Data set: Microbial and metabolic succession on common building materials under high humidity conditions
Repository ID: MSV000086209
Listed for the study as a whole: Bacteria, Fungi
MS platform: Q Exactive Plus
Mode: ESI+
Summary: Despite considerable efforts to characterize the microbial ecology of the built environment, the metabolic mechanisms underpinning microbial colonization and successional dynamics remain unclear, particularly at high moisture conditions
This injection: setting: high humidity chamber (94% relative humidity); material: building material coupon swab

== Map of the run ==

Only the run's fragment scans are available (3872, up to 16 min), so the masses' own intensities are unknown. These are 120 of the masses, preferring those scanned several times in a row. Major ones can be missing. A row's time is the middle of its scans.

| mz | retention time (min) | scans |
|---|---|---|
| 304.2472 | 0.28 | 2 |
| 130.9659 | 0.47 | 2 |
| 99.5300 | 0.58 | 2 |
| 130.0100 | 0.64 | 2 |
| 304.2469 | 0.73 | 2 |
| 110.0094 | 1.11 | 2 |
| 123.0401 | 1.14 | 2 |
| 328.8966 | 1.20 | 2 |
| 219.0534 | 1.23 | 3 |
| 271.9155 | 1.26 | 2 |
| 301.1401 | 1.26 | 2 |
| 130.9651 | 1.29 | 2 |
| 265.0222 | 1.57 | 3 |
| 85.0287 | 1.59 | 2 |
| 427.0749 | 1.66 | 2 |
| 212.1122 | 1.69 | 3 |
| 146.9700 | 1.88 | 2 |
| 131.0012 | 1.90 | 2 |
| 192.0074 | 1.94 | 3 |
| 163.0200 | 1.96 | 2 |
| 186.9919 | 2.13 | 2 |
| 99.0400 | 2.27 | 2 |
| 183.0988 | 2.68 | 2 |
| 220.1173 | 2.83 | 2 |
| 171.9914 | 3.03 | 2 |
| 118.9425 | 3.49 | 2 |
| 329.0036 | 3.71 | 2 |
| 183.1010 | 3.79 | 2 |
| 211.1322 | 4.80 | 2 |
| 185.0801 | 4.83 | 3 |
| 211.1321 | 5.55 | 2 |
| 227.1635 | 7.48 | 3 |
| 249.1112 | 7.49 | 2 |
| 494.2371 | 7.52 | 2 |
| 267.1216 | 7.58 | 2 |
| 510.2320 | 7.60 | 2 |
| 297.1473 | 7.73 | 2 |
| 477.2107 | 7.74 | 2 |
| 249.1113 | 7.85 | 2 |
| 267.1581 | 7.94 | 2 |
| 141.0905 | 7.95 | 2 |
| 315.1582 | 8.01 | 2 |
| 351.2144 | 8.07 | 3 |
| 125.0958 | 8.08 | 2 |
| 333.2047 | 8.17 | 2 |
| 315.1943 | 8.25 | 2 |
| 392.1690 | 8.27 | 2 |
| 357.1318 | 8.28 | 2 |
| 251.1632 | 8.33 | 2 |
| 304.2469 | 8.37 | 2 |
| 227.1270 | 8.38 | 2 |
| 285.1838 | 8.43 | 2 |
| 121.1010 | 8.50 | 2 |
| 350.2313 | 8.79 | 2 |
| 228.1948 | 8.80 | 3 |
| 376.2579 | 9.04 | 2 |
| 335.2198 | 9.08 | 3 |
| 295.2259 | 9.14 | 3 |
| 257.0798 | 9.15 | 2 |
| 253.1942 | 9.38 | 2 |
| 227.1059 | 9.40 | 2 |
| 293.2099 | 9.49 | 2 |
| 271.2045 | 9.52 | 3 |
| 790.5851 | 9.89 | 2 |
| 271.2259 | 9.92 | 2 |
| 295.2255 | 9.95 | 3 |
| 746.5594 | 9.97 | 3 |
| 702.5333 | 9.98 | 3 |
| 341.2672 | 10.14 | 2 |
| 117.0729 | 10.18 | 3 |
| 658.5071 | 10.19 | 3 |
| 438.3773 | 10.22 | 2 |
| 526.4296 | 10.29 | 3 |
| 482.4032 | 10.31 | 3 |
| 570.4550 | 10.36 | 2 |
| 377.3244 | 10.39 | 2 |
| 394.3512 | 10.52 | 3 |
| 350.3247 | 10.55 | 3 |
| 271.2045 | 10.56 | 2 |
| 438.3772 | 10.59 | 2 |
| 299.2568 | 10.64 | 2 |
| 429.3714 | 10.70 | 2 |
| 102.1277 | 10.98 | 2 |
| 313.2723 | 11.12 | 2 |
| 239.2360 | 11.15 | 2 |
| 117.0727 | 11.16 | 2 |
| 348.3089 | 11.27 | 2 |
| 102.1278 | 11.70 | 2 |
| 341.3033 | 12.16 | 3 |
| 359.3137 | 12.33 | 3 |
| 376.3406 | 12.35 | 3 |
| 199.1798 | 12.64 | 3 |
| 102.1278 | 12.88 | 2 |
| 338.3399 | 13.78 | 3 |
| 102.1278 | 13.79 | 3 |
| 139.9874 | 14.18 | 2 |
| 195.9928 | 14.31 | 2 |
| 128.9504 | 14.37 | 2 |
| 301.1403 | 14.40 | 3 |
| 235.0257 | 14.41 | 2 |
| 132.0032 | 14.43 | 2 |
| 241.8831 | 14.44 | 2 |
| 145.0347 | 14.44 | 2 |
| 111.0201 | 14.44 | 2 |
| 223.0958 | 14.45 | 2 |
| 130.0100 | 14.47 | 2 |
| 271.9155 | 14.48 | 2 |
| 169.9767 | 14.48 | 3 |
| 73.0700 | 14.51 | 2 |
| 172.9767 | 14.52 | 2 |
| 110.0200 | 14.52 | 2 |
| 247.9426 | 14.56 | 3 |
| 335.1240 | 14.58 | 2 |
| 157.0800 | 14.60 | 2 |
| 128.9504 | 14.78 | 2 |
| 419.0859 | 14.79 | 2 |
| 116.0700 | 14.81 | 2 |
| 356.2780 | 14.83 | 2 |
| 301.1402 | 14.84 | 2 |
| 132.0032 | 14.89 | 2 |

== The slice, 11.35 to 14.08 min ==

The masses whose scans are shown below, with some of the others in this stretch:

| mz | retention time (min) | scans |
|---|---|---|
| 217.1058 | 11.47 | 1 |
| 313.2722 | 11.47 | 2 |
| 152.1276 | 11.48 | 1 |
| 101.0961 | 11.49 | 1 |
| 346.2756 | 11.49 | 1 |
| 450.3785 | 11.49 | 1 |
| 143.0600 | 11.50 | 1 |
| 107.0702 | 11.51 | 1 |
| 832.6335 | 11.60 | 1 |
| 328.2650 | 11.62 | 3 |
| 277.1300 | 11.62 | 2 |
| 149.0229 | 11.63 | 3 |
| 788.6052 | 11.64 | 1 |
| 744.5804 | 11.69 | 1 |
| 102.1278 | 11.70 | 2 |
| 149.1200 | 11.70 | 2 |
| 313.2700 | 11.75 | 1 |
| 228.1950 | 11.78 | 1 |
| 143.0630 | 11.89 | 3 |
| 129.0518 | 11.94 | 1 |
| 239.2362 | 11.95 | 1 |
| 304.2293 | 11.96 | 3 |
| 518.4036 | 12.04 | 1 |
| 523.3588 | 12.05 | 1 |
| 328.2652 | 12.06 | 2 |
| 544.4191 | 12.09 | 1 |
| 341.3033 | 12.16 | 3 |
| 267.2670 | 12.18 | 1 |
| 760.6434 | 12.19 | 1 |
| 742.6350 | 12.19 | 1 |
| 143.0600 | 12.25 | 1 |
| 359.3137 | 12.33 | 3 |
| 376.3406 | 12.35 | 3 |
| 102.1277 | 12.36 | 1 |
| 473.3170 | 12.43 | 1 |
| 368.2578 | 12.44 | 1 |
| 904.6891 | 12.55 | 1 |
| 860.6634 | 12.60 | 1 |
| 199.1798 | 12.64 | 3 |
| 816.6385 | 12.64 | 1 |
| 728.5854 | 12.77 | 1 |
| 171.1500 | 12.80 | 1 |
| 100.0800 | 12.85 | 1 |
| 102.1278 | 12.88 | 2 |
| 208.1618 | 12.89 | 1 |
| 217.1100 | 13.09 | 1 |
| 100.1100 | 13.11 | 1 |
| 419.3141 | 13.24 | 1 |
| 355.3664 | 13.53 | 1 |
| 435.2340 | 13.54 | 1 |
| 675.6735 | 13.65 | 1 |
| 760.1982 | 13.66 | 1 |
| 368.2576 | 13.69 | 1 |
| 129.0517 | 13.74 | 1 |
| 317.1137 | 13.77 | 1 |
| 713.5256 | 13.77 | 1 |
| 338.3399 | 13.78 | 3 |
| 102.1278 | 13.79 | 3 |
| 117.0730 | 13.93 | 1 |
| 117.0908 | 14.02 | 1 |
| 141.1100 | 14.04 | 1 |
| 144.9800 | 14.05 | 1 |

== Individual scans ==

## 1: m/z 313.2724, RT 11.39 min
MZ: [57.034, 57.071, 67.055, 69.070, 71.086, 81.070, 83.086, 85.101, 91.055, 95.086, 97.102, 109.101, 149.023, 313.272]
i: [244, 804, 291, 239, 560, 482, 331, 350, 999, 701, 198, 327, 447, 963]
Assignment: The ion is C19H37O3+.
Peaks: 313.272 precursor | 109.101 C8H13+ | 97.102 C7H13+ | 95.086 C7H11+ | 91.055 C7H7+ | 85.101 C6H13+ | 83.086 C6H11+ | 81.070 C6H9+ | 71.086 C5H11+ | 69.070 C5H9+ | 67.055 C5H7+ | 57.071 C4H9+ | 57.034 C3H5O+

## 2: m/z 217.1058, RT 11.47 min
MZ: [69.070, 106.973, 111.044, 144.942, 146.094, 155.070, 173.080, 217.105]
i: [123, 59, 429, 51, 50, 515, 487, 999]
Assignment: Formula candidates: C10H17O5+ 0.81. The first would be C10H16O5 as [M+H]+. Under C10H17O5+: fragments: 173.080 C8H13O4+, 155.070 C8H11O3+, 111.044 C6H7O2+, 69.070 C5H9+.

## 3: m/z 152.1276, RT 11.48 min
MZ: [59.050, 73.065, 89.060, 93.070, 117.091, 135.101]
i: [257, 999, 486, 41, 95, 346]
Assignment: Likely 2-(2-Ethoxyethoxy)ethanol, CCOCCOCCO (C6H14O3, [M+NH4]+).
Ranked candidates for C6H14O3 [M+NH4]+: 81% 2-(2-Ethoxyethoxy)ethanol, CCOCCOCCO | 19% other
Peaks: 135.101 C6H15O3+ (loss of NH3) | 117.091 C6H13O2+ (loss of H2O + NH3) | 89.060 C4H9O2+ | 73.065 C4H9O+ from *CCOCC | 59.050 C3H7O+

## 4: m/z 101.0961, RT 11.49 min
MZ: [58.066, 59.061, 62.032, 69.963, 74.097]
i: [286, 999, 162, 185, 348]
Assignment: Ion formula probably C6H13O+. This scan alone may not settle the call. Some main peaks are unassigned, so the spectrum may be mixed.

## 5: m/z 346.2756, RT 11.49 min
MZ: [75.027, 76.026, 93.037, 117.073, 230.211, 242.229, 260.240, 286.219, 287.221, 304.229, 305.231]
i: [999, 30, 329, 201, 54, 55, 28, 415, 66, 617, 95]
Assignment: Precursor loses C3H6 to 304.229. Formula candidates: C19H40NO2S+ 0.12.

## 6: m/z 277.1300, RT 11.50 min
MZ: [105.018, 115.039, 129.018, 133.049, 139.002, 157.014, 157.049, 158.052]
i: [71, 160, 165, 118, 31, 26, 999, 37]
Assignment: Fragments with one fitting formula: 115.039 C5H7O3+, 105.018 C3H5O4+.

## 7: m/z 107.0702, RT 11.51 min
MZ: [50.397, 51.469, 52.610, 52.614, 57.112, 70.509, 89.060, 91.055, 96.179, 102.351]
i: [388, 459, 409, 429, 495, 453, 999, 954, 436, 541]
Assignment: The ion is C4H11O3+. This scan alone may not settle the call. Some main peaks are unassigned, so the spectrum may be mixed.

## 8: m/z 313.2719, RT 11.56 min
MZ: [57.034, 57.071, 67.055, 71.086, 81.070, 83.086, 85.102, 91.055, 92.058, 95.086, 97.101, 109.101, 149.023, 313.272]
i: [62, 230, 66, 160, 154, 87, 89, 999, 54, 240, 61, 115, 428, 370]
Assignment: A weak lead: MG 16:0, C19H38O4, [M+H-H2O]+.
Peaks: 313.272 precursor | 109.101 C8H13+ | 97.101 C7H13+ | 95.086 C7H11+ | 91.055 C7H7+ | 85.102 C6H13+ | 83.086 C6H11+ | 81.070 C6H9+ | 71.086 C5H11+ | 67.055 C5H7+ | 57.071 C4H9+ | 57.034 C3H5O+

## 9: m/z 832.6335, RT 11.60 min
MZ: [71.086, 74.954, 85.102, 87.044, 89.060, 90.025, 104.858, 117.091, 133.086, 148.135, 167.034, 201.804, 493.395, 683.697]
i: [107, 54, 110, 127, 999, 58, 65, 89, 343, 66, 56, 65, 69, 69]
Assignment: Ion C42H90NO14+, likely [M+NH4]+ of C42H86O14; structure open. Likely class: Organooxygen compounds.
Ranked candidates for C42H86O14 [M+NH4]+: 49% CCCCCCCCCCCCCCCCOCCOCCOCCOCCOCCOCCOCCOCCOCCOCCOCCOCCOCCO | 51% other
Peaks: 167.034 C8H7O4+ | 133.086 C6H13O3+ | 117.091 C6H13O2+ | 89.060 C4H9O2+ | 87.044 C4H7O2+ | 85.102 C6H13+ | 71.086 C5H11+

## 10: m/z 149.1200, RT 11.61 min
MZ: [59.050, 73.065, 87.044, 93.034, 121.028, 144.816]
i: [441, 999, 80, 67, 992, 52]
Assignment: Unknown.

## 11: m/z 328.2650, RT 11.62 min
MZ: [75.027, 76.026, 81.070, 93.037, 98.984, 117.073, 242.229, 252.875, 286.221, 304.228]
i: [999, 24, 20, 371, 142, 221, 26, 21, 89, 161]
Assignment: Formula candidates: C19H38NOS+ 0.43.

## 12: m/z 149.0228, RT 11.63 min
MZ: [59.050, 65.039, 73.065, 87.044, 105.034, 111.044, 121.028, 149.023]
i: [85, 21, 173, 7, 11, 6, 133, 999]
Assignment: The ion is C8H5O3+.

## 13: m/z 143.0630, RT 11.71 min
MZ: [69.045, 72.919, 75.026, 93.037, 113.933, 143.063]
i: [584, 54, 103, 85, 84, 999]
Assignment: Ion C6H11N2S+, likely [M+H]+ of C6H10N2S; structure open. This scan alone may not settle the call.
Ranked candidates for C6H10N2S [M+H]+: 39% 3-imidazol-1-ylpropane-1-thiol, SCCCn1ccnc1 | 61% other
Peaks: 143.063 precursor | 75.026 C3H7S+ (loss of C3H4N2) | 69.045 C3H5N2+ (loss of C3H6S)

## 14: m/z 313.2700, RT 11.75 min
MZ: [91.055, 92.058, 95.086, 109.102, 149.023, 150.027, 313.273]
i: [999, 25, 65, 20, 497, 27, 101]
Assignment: Fragments with one fitting formula: 95.086 C7H11+, 91.055 C7H7+. Possible markers: 91.055 (benzyl or tropylium).

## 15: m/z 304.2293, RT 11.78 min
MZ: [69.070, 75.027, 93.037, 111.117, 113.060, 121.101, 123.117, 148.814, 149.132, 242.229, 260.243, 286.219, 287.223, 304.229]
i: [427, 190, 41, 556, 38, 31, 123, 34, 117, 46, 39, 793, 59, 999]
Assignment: Precursor loses H2O to 286.219. Formula candidates: C16H34NO2S+ 0.62. The first would be C16H33NO2S as [M+H]+. Under C16H34NO2S+: peaks explained: 286.219 C16H32NOS+, 149.132 C11H17+, 123.117 C9H15+, 113.060 C6H9O2+, 111.117 C8H15+, 93.037 C3H9OS+, 75.027 C3H7S+, 69.070 C5H9+.

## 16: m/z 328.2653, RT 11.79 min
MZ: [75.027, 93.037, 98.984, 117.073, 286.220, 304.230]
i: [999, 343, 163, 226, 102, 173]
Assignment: Precursor loses C3H6 to 286.220. Formula candidates: C19H38NOS+ 0.22.

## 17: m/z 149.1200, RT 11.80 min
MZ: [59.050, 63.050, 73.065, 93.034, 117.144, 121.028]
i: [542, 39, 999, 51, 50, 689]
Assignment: No annotation.

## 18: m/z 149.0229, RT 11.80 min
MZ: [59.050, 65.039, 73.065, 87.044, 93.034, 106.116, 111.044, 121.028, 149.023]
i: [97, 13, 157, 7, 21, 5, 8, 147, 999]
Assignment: The ion is C8H5O3+. Possibly formed in the source.

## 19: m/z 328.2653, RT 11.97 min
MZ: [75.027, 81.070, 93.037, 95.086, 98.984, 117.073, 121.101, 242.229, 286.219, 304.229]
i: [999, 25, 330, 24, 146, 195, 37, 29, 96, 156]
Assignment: Formula C19H37NOS ([M+H]+), rings plus double bonds: 2. No structure assigned.
Peaks: 286.219 C16H32NOS+ (loss of C3H6) | 117.073 C6H13S+ | 93.037 C3H9OS+ | 75.027 C3H7S+

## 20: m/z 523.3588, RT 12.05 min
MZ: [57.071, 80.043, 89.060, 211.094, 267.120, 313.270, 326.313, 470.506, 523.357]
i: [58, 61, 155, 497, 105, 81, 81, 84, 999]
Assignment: Ion formula probably C28H52NaO7+.
Peaks: 523.357 precursor | 267.120 C12H20NaO5+ | 211.094 C9H16NaO4+ | 57.071 C4H9+

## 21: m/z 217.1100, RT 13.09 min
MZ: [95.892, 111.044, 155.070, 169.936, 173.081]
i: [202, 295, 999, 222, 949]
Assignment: No annotation.

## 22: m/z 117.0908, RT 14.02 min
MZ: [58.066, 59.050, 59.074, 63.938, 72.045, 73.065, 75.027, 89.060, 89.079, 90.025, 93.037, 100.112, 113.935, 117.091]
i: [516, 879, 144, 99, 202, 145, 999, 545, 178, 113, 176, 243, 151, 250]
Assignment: Ion formula probably C6H13O2+. Possibly formed in the source. Some main peaks are unassigned, so the spectrum may be mixed.

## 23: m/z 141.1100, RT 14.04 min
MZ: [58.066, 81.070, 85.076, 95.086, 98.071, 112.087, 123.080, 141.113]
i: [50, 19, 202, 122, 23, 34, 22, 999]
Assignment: Ion C6H13N4+, likely [M+H]+ of C6H12N4; structure open.
Ranked candidates for C6H12N4 [M+H]+: 28% Methenamine, C1N2CN3CN1CN(C2)C3 | 15% 1,3,5,7-tetrazatricyclo[5.1.1.13,5]decane, C1N2CN1CN1CN(C1)C2 | 11% 1,3,6,8-tetrazatricyclo[4.3.1.03,8]decane, C1CN2CN3CN1CN2C3 | 46% other
Peaks: 141.113 precursor | 123.080 C6H9N3+• | 112.087 C5H10N3+ (loss of CH3N) | 98.071 C4H8N3+ (loss of C2H5N) | 85.076 C4H9N2+ (loss of C2H4N2) | 58.066 C3H8N+ (loss of C3H5N3)

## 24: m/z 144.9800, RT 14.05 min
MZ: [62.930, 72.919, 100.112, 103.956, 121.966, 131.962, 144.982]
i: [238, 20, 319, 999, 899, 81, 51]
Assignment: Reads as inorganic or metal-containing ion.

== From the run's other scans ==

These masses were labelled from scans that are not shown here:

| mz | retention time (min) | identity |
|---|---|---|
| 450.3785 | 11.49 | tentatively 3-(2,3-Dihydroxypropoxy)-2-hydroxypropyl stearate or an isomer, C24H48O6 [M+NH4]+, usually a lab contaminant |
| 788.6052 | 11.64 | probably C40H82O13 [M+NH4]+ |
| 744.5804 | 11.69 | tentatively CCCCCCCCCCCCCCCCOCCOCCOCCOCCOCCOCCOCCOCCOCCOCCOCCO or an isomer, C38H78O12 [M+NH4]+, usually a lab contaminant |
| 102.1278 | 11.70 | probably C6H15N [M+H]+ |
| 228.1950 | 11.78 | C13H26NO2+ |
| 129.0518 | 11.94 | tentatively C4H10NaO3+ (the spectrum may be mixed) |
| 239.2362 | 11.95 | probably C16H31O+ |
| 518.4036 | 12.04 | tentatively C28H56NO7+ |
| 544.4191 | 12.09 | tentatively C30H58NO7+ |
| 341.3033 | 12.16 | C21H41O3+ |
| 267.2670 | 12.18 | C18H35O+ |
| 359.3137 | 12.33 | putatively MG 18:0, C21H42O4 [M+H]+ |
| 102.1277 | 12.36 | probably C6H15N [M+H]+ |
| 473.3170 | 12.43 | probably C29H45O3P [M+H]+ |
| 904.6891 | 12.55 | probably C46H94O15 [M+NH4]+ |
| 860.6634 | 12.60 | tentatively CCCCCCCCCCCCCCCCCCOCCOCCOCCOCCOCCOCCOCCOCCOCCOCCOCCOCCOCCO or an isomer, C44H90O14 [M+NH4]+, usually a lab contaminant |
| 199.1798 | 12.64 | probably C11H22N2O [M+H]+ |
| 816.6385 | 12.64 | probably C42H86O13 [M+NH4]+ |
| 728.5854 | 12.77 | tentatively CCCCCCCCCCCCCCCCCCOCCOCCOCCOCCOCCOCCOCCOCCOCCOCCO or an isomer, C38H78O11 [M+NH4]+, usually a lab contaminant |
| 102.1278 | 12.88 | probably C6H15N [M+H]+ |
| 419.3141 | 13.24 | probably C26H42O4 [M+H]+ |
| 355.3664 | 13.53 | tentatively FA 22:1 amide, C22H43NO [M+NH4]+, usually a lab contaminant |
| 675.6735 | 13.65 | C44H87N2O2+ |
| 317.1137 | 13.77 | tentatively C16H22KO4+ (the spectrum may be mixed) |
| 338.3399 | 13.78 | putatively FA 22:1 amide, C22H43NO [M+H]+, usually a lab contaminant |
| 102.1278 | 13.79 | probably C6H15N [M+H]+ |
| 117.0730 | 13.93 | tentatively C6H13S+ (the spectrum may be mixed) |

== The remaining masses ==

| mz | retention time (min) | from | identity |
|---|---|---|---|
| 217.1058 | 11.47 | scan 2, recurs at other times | unknown (perhaps background, or a peak's tail) |
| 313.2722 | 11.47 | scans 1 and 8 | tentatively MG 16:0, C19H38O4 [M+H-H2O]+ |
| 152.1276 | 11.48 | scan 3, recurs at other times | likely 2-(2-Ethoxyethoxy)ethanol, C6H14O3 [M+NH4]+, usually a lab contaminant (perhaps background, or a peak's tail) |
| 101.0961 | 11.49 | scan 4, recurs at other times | tentatively C6H13O+ (the spectrum may be mixed) (perhaps background, or a peak's tail) |
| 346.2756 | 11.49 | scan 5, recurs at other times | unknown (perhaps background, or a peak's tail) |
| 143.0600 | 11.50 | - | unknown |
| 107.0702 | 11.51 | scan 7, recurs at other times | probably C4H11O3+ (the spectrum may be mixed) (perhaps background, or a peak's tail) |
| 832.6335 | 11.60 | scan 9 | probably C42H86O14 [M+NH4]+ |
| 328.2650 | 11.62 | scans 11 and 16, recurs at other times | unknown (perhaps background, or a peak's tail) |
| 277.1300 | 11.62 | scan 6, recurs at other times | unknown (perhaps background, or a peak's tail) |
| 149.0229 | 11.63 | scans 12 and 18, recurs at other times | probably C8H5O3+ (perhaps background, or a peak's tail) |
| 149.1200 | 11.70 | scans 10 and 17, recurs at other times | unknown (perhaps background, or a peak's tail) |
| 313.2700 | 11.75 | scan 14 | unknown |
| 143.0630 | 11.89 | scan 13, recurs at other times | probably C6H10N2S [M+H]+ (perhaps background, or a peak's tail) |
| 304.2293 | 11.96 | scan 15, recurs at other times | unknown (perhaps background, or a peak's tail) |
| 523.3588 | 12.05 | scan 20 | tentatively C28H52NaO7+ |
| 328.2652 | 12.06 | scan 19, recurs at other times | probably C19H37NOS [M+H]+ (perhaps background, or a peak's tail) |
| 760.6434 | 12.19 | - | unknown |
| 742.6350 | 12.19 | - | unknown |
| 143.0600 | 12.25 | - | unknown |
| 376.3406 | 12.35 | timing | probably [M+NH4]+ of the molecule that gives 359.3137 (putatively MG 18:0) |
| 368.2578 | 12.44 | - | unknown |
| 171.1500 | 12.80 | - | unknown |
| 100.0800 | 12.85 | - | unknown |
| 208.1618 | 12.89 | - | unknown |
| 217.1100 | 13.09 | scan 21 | unknown |
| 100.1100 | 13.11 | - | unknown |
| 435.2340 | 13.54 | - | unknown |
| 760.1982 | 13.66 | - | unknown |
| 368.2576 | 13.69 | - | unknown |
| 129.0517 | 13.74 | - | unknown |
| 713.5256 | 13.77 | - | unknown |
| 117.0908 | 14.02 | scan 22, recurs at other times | tentatively C6H13O2+ (the spectrum may be mixed) (perhaps background, or a peak's tail) |
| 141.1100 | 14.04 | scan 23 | probably C6H12N4 [M+H]+ |
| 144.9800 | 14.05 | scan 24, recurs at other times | probably an inorganic or metal-containing ion (perhaps background, or a peak's tail) |

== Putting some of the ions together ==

- At 12.33 min, 2 masses probably come from one molecule, putatively MG 18:0 (C21H42O4): 359.3137 [M+H]+ and 376.3406 [M+NH4]+.